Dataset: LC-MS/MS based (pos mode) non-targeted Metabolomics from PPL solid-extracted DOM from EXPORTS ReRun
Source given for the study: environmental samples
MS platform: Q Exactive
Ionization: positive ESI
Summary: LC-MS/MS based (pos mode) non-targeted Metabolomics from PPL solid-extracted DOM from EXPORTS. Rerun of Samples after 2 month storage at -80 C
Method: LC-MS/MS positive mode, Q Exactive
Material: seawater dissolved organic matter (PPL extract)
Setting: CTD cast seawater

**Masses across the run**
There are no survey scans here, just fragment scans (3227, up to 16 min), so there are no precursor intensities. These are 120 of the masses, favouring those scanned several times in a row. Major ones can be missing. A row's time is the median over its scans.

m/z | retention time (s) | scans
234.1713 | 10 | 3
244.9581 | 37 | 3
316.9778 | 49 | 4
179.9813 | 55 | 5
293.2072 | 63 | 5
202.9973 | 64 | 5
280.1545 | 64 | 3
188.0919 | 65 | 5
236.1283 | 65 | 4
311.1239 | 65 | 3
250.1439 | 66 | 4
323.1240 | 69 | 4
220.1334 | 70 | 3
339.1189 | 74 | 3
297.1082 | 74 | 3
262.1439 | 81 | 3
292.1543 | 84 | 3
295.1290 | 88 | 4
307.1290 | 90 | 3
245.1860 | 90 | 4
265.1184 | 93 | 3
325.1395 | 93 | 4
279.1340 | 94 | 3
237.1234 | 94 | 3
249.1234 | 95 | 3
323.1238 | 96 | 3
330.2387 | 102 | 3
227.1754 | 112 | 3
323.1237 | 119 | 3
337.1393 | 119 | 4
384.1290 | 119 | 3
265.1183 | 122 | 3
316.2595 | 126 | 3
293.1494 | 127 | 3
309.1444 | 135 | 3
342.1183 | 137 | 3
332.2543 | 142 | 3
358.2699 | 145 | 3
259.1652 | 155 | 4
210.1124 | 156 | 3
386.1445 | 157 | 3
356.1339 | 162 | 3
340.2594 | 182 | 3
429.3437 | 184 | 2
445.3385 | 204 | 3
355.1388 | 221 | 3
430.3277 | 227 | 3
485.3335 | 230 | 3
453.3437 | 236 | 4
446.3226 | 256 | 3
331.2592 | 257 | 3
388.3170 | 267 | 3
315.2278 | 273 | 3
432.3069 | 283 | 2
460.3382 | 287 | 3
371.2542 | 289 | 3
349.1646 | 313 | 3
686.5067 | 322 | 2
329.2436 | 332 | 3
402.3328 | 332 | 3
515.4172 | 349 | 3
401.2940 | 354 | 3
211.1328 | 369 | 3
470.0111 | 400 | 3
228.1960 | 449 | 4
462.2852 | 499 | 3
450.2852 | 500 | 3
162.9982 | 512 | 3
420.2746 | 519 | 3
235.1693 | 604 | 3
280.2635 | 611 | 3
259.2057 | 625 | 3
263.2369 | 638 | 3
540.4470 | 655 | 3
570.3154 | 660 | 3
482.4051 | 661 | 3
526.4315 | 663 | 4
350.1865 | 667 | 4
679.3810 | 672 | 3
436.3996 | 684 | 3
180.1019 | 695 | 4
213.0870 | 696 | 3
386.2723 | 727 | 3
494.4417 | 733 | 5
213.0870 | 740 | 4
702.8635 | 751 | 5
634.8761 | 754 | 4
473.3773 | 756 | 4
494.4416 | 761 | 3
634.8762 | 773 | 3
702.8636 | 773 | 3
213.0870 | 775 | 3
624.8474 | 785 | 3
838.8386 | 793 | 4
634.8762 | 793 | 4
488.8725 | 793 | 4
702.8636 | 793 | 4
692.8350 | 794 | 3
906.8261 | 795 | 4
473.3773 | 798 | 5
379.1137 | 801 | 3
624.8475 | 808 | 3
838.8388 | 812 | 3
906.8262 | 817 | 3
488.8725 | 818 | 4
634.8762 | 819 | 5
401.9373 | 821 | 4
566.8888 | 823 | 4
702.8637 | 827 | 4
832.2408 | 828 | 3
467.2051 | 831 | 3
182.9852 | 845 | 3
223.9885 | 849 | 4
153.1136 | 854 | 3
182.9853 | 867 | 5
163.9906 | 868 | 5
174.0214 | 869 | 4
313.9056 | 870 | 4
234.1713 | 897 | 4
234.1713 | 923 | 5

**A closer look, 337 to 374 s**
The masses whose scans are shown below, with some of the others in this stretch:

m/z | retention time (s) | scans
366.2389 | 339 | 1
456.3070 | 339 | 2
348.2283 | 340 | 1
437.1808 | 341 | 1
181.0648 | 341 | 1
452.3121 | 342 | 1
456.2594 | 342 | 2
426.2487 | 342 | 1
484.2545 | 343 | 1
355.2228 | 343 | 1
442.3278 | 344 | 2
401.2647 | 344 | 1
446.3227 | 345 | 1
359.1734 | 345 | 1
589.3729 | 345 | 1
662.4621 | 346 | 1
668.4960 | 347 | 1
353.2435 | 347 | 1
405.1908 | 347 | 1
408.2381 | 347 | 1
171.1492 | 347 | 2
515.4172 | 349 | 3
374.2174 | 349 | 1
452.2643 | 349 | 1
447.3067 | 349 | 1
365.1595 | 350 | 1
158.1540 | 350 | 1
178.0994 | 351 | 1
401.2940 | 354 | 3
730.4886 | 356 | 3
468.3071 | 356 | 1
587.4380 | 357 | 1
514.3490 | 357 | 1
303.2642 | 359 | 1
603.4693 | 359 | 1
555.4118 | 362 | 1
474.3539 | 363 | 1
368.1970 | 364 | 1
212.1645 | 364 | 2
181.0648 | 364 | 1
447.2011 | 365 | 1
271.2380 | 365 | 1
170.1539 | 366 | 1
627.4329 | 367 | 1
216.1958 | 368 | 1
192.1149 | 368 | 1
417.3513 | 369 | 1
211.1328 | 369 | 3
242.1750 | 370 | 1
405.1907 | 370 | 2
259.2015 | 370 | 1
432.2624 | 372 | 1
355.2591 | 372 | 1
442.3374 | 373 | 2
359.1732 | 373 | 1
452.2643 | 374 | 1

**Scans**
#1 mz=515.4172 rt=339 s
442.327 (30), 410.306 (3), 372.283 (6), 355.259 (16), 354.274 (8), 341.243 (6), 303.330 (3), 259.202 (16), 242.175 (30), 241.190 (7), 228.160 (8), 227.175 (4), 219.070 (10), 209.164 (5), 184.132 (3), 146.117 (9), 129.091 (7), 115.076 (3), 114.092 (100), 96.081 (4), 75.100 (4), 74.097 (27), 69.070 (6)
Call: Fragments with one fitting formula: 129.091 C7H13O2+, 114.092 C6H12NO+, 74.097 C4H12N+, 69.070 C5H9+.

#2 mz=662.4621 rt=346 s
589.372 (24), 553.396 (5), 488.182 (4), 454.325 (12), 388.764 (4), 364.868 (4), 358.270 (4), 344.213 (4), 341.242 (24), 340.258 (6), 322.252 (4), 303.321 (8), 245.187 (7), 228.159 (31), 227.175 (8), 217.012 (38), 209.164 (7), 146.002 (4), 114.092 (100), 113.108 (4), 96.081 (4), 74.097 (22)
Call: Fragments with one fitting formula: 114.092 C6H12NO+, 74.097 C4H12N+.

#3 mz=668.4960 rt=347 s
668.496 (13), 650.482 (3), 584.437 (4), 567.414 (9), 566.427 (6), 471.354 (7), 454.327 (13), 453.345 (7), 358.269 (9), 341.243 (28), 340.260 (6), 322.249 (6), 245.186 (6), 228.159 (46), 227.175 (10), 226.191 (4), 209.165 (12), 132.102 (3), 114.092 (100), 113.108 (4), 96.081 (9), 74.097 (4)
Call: Ion C35H66N5O7+, likely [M+H]+ of C35H65N5O7; structure open. (p = 0.74).
Structure candidates for C35H65N5O7 [M+H]+, most likely first:
  CCCCC(=O)NCCCCCC(=O)NCCCCCC(=O)NCCCCCC(=O)NCCCCCC(=O)NCCCCCC(=O)O (in silico) 0.07
  CC(C)CC(=O)NCCCCCC(=O)NCCCCCC(=O)NCCCCCC(=O)NCCCCCC(=O)NCCCCCC(=O)O (in silico) 0.03
  other 0.90
Peaks:
  74.097 C4H12N+
  96.081 C6H10N+
  114.092 C6H12NO+
  209.165 C12H21N2O+
  227.175 C12H23N2O2+
  228.159 C12H22NO3+
  322.249 C18H32N3O2+
  340.260 C18H34N3O3+
  341.243 C16H31N5O3+•
  453.345 C24H45N4O4+
  567.414 C30H55N4O6+
  668.496 C35H66N5O7+ (precursor)

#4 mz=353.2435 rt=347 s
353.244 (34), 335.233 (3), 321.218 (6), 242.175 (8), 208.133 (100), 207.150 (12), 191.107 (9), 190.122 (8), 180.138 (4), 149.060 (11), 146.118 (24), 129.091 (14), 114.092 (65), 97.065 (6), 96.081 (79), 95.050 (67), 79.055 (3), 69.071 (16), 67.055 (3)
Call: The ion is C19H33N2O4+. (p = 0.99).
Peaks:
  69.071 C5H9+
  95.050 C6H7O+
  96.081 C6H10N+
  97.065 C6H9O+
  114.092 C6H12NO+
  129.091 C7H13O2+
  146.118 C7H16NO2+
  149.060 C9H9O2+
  180.138 C11H18NO+
  190.122 C12H16NO+
  191.107 C12H15O2+
  207.150 C12H19N2O+
  208.133 C12H18NO2+
  242.175 C13H24NO3+
  321.218 C18H29N2O3+
  353.244 C19H33N2O4+ (precursor)

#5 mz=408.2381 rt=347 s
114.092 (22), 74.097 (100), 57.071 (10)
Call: Tentative composition C22H34NO6+. (p = 0.83).
Peaks:
  57.071 C4H9+
  74.097 C4H12N+
  114.092 C6H12NO+

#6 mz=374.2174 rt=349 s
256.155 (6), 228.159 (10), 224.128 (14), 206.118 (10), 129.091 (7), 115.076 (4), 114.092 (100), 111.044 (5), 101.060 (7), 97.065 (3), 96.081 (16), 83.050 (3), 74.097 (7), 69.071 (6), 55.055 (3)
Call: Ion C18H32NO7+, likely [M+H]+ of C18H31NO7; structure open. (p = 0.99).
Peaks:
  69.071 C5H9+
  74.097 C4H12N+
  96.081 C6H10N+
  101.060 C5H9O2+
  111.044 C6H7O2+
  114.092 C6H12NO+
  129.091 C7H13O2+
  224.128 C12H18NO3+
  228.159 C12H22NO3+
  256.155 C13H22NO4+

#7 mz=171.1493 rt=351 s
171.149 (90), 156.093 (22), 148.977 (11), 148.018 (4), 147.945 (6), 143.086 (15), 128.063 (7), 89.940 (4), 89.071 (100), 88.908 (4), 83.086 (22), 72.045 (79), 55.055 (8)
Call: Tentatively 3-Cyclohexyl-1,1-dimethylurea, CN(C)C(=O)NC1CCCCC1 (C9H18N2O, [M+H]+). (p = 0.55).
Structure candidates for C9H18N2O [M+H]+, most likely first:
  3-Cyclohexyl-1,1-dimethylurea, CN(C)C(=O)NC1CCCCC1 0.55
  other 0.45
Peaks:
  55.055 C4H7+
  72.045 C3H6NO+
  83.086 C6H11+
  89.071 C3H9N2O+
  171.149 C9H19N2O+ (precursor)

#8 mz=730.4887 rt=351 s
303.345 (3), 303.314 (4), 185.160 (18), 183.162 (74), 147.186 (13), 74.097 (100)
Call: Formula candidates: C42H68NO9+ 0.46. Fragments with one fitting formula: 74.097 C4H12N+.

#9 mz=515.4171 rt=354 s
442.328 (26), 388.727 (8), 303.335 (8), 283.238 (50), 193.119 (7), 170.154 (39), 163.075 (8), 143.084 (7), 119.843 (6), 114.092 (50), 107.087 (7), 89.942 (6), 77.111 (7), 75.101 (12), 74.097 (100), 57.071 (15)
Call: Fragments with one fitting formula: 170.154 C10H20NO+, 114.092 C6H12NO+, 74.097 C4H12N+.

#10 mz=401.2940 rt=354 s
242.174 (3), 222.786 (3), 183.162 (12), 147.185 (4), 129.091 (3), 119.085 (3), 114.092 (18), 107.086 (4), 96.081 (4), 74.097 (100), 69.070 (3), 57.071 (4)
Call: Fragments with one fitting formula: 114.092 C6H12NO+, 74.097 C4H12N+.

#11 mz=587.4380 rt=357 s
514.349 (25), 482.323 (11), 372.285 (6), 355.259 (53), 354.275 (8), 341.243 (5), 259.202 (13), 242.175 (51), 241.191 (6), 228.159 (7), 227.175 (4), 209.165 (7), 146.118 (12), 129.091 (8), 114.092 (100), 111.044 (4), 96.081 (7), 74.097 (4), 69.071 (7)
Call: Ion C30H59N4O7+, likely [M+NH4]+ of C30H55N3O7; structure open. (p = 0.95).
Peaks:
  69.071 C5H9+
  96.081 C6H10N+
  114.092 C6H12NO+
  129.091 C7H13O2+
  146.118 C7H16NO2+
  209.165 C12H21N2O+
  228.159 C12H22NO3+
  241.191 C13H25N2O2+
  242.175 C13H24NO3+
  259.202 C13H27N2O3+
  354.275 C19H36N3O3+
  514.349 C26H48N3O7+

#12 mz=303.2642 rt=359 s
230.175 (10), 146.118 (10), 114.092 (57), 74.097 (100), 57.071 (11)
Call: The ion is C16H35N2O3+. Another ion of the same compound would help confirm this. (p = 0.91).
Peaks:
  57.071 C4H9+
  74.097 C4H12N+
  114.092 C6H12NO+
  146.118 C7H16NO2+
  230.175 C12H24NO3+

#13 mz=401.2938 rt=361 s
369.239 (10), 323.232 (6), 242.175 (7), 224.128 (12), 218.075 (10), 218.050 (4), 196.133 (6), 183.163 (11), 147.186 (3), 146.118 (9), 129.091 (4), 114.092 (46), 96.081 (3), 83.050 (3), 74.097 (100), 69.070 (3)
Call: Fragments with one fitting formula: 146.118 C7H16NO2+, 114.092 C6H12NO+, 74.097 C4H12N+.

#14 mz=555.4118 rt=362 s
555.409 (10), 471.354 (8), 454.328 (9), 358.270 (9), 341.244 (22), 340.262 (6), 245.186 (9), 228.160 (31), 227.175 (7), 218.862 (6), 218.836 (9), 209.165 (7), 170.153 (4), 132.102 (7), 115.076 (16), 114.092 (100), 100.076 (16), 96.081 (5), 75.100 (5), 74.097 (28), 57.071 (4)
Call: Ion C29H55N4O6+, likely [M+H]+ of C29H54N4O6; structure open. (p = 0.89).
Structure candidates for C29H54N4O6 [M+H]+, most likely first:
  CCCCC(=O)NCCCCCC(=O)NCCCCCC(=O)NCCCCCC(=O)NCCCCCC(=O)O (in silico) 0.16
  other 0.84
Peaks:
  74.097 C4H12N+
  96.081 C6H10N+
  100.076 C5H10NO+
  114.092 C6H12NO+
  115.076 C6H11O2+
  132.102 C6H14NO2+
  209.165 C12H21N2O+
  228.160 C12H22NO3+
  245.186 C12H25N2O3+
  341.244 C18H33N2O4+
  358.270 C18H36N3O4+
  471.354 C24H47N4O5+
  555.409 C29H55N4O6+ (precursor)

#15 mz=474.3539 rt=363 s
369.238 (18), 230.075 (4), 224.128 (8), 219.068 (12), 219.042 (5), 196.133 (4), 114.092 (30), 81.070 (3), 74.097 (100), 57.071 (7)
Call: Fragments with one fitting formula: 114.092 C6H12NO+, 74.097 C4H12N+, 57.071 C4H9+.

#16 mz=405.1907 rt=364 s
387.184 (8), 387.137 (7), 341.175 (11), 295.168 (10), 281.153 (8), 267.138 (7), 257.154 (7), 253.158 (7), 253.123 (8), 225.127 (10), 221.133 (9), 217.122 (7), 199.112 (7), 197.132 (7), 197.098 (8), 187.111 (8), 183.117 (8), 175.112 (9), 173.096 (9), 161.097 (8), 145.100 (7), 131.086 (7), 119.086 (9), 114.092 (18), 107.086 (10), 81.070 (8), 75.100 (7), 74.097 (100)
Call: The ion is C22H29O7+. Much of the strong signal is not assigned to this ion.

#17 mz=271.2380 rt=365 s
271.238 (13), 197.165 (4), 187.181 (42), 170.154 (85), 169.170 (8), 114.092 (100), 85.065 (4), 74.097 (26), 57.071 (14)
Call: Ion C15H31N2O2+, likely [M+H]+ of C15H30N2O2; structure open. (p = 0.99).
Structure candidates for C15H30N2O2 [M+H]+, most likely first:
  CC(C)CNC(=O)CCCCCNC(=O)CC(C)C (in silico) 0.08
  CCCCNC(=O)CCCCCNC(=O)CCCC (in silico) 0.04
  other 0.88
Peaks:
  57.071 C4H9+
  74.097 C4H12N+
  85.065 C5H9O+
  114.092 C6H12NO+
  169.170 C10H21N2+
  170.154 C10H20NO+
  187.181 C10H23N2O+
  271.238 C15H31N2O2+ (precursor)

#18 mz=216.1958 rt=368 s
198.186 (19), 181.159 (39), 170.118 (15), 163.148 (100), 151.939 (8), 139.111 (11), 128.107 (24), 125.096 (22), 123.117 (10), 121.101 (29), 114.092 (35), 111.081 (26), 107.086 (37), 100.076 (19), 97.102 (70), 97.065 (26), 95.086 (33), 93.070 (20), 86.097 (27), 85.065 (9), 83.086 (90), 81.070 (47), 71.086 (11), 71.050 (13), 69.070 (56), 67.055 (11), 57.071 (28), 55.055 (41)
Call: The ion is C12H26NO2+. (p = 1.00).
Structure candidates for C12H25NO2 [M+H]+, most likely first:
  12-hydroxydodecanamide, NC(=O)CCCCCCCCCCCO 0.15
  3-hydroxydodecanamide, CCCCCCCCCC(O)CC(N)=O 0.07
  other 0.78
Peaks:
  55.055 C4H7+
  57.071 C4H9+
  67.055 C5H7+
  69.070 C5H9+
  71.050 C4H7O+
  71.086 C5H11+
  81.070 C6H9+
  83.086 C6H11+
  85.065 C5H9O+
  86.097 C5H12N+
  93.070 C7H9+
  95.086 C7H11+
  97.065 C6H9O+
  97.102 C7H13+
  100.076 C5H10NO+
  107.086 C8H11+
  111.081 C7H11O+
  114.092 C6H12NO+
  121.101 C9H13+
  123.117 C9H15+
  128.107 C7H14NO+
  139.111 C9H15O+
  163.148 C12H19+
  181.159 C12H21O+
  198.186 C12H24NO+

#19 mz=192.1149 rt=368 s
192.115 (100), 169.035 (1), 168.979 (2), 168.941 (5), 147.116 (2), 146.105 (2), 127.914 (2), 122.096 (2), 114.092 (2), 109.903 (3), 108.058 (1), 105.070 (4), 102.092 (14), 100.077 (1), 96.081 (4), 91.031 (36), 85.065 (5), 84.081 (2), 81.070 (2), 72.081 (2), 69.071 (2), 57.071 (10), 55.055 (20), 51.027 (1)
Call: Ion C9H19ClNO+, likely [M+H]+ of C9H18ClNO; structure open. (p = 0.98).
Structure candidates for C9H18ClNO [M+H]+, most likely first:
  N-(4-chlorobutyl)pentanamide, CCCCC(=O)NCCCCCl 0.43
  N-(4-chlorobutyl)-3-methylbutanamide, CC(C)CC(=O)NCCCCCl 0.18
  other 0.39
Peaks:
  55.055 C4H7+
  57.071 C4H9+
  69.071 C5H9+
  72.081 C4H10N+
  81.070 C6H9+
  84.081 C5H10N+
  85.065 C5H9O+
  91.031 C4H8Cl+
  96.081 C6H10N+
  102.092 C5H12NO+
  114.092 C6H12NO+
  192.115 C9H19ClNO+ (precursor)

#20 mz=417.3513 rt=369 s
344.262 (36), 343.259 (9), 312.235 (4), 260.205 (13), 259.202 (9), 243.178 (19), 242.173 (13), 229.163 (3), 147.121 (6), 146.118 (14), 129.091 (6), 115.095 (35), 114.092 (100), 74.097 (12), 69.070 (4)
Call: Fragments with one fitting formula: 146.118 C7H16NO2+, 129.091 C7H13O2+, 114.092 C6H12NO+, 74.097 C4H12N+.

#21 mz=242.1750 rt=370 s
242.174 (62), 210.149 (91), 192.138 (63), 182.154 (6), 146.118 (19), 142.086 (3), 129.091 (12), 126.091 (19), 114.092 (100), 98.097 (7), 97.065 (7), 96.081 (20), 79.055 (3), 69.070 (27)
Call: Precursor loses CH4O to 210.149. Fragments with one fitting formula: 146.118 C7H16NO2+, 129.091 C7H13O2+, 126.091 C7H12NO+, 114.092 C6H12NO+, 98.097 C6H12N+, 97.065 C6H9O+, 96.081 C6H10N+, 69.070 C5H9+.

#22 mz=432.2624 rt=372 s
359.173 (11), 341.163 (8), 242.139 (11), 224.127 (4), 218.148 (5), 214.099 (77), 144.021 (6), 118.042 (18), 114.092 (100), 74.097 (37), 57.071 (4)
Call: Fragments with one fitting formula: 114.092 C6H12NO+, 74.097 C4H12N+.

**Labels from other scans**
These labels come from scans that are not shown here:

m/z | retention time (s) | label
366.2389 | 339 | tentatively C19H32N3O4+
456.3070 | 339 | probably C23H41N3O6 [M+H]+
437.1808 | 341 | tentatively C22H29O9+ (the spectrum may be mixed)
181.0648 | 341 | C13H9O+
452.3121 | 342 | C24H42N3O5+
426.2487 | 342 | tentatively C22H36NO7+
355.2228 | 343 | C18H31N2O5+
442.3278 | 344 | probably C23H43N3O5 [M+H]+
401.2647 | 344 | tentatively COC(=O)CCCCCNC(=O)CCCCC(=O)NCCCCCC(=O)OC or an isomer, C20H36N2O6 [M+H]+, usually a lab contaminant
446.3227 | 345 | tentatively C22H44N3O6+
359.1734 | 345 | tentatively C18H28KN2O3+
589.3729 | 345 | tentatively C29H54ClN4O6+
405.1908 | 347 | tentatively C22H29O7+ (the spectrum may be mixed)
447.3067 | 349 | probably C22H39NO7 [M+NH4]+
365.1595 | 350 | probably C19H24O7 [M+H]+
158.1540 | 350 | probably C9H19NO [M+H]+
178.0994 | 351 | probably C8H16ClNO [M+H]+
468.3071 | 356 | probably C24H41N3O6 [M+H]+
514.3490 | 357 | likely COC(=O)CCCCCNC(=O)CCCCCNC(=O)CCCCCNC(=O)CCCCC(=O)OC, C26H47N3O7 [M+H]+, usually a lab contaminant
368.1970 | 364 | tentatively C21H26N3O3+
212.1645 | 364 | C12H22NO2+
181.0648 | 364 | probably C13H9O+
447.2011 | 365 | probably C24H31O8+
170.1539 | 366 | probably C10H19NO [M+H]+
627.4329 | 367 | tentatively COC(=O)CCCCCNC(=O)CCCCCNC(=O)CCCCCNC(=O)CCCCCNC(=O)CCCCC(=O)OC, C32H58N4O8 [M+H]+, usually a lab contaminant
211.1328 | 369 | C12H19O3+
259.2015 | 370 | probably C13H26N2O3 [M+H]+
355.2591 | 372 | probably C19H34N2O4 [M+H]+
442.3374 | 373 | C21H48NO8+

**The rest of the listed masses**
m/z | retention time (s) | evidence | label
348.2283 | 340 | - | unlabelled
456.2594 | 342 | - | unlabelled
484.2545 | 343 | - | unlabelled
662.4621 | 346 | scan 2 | unlabelled
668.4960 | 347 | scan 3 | probably C35H65N5O7 [M+H]+
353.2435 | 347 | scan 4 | C19H33N2O4+
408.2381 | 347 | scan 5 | tentatively C22H34NO6+
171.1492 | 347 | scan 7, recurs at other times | tentatively 3-Cyclohexyl-1,1-dimethylurea, C9H18N2O [M+H]+ (perhaps background, or a peak's tail)
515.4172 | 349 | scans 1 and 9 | unlabelled
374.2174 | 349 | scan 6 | probably C18H31NO7 [M+H]+
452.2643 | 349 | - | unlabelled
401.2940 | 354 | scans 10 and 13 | unlabelled
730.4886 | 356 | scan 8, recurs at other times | unlabelled (perhaps background, or a peak's tail)
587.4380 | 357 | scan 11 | probably C30H55N3O7 [M+NH4]+
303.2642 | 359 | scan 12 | probably C16H35N2O3+
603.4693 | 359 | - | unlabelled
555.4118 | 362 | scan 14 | probably C29H54N4O6 [M+H]+
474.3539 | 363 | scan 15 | unlabelled
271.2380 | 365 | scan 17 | probably C15H30N2O2 [M+H]+
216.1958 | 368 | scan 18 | C12H26NO2+
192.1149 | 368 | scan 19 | probably C9H18ClNO [M+H]+
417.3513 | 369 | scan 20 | unlabelled
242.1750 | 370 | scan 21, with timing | probably [M+H-NH3]+ of the molecule that gives 259.2015 (C13H26N2O3)
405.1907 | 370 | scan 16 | probably C22H29O7+ (the spectrum may be mixed)
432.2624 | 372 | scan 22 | unlabelled
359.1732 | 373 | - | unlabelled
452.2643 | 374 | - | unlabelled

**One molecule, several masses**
- At 370 s, 2 masses probably come from one molecule, C13H26N2O3: 259.2015 [M+H]+ and 242.1750 [M+H-NH3]+.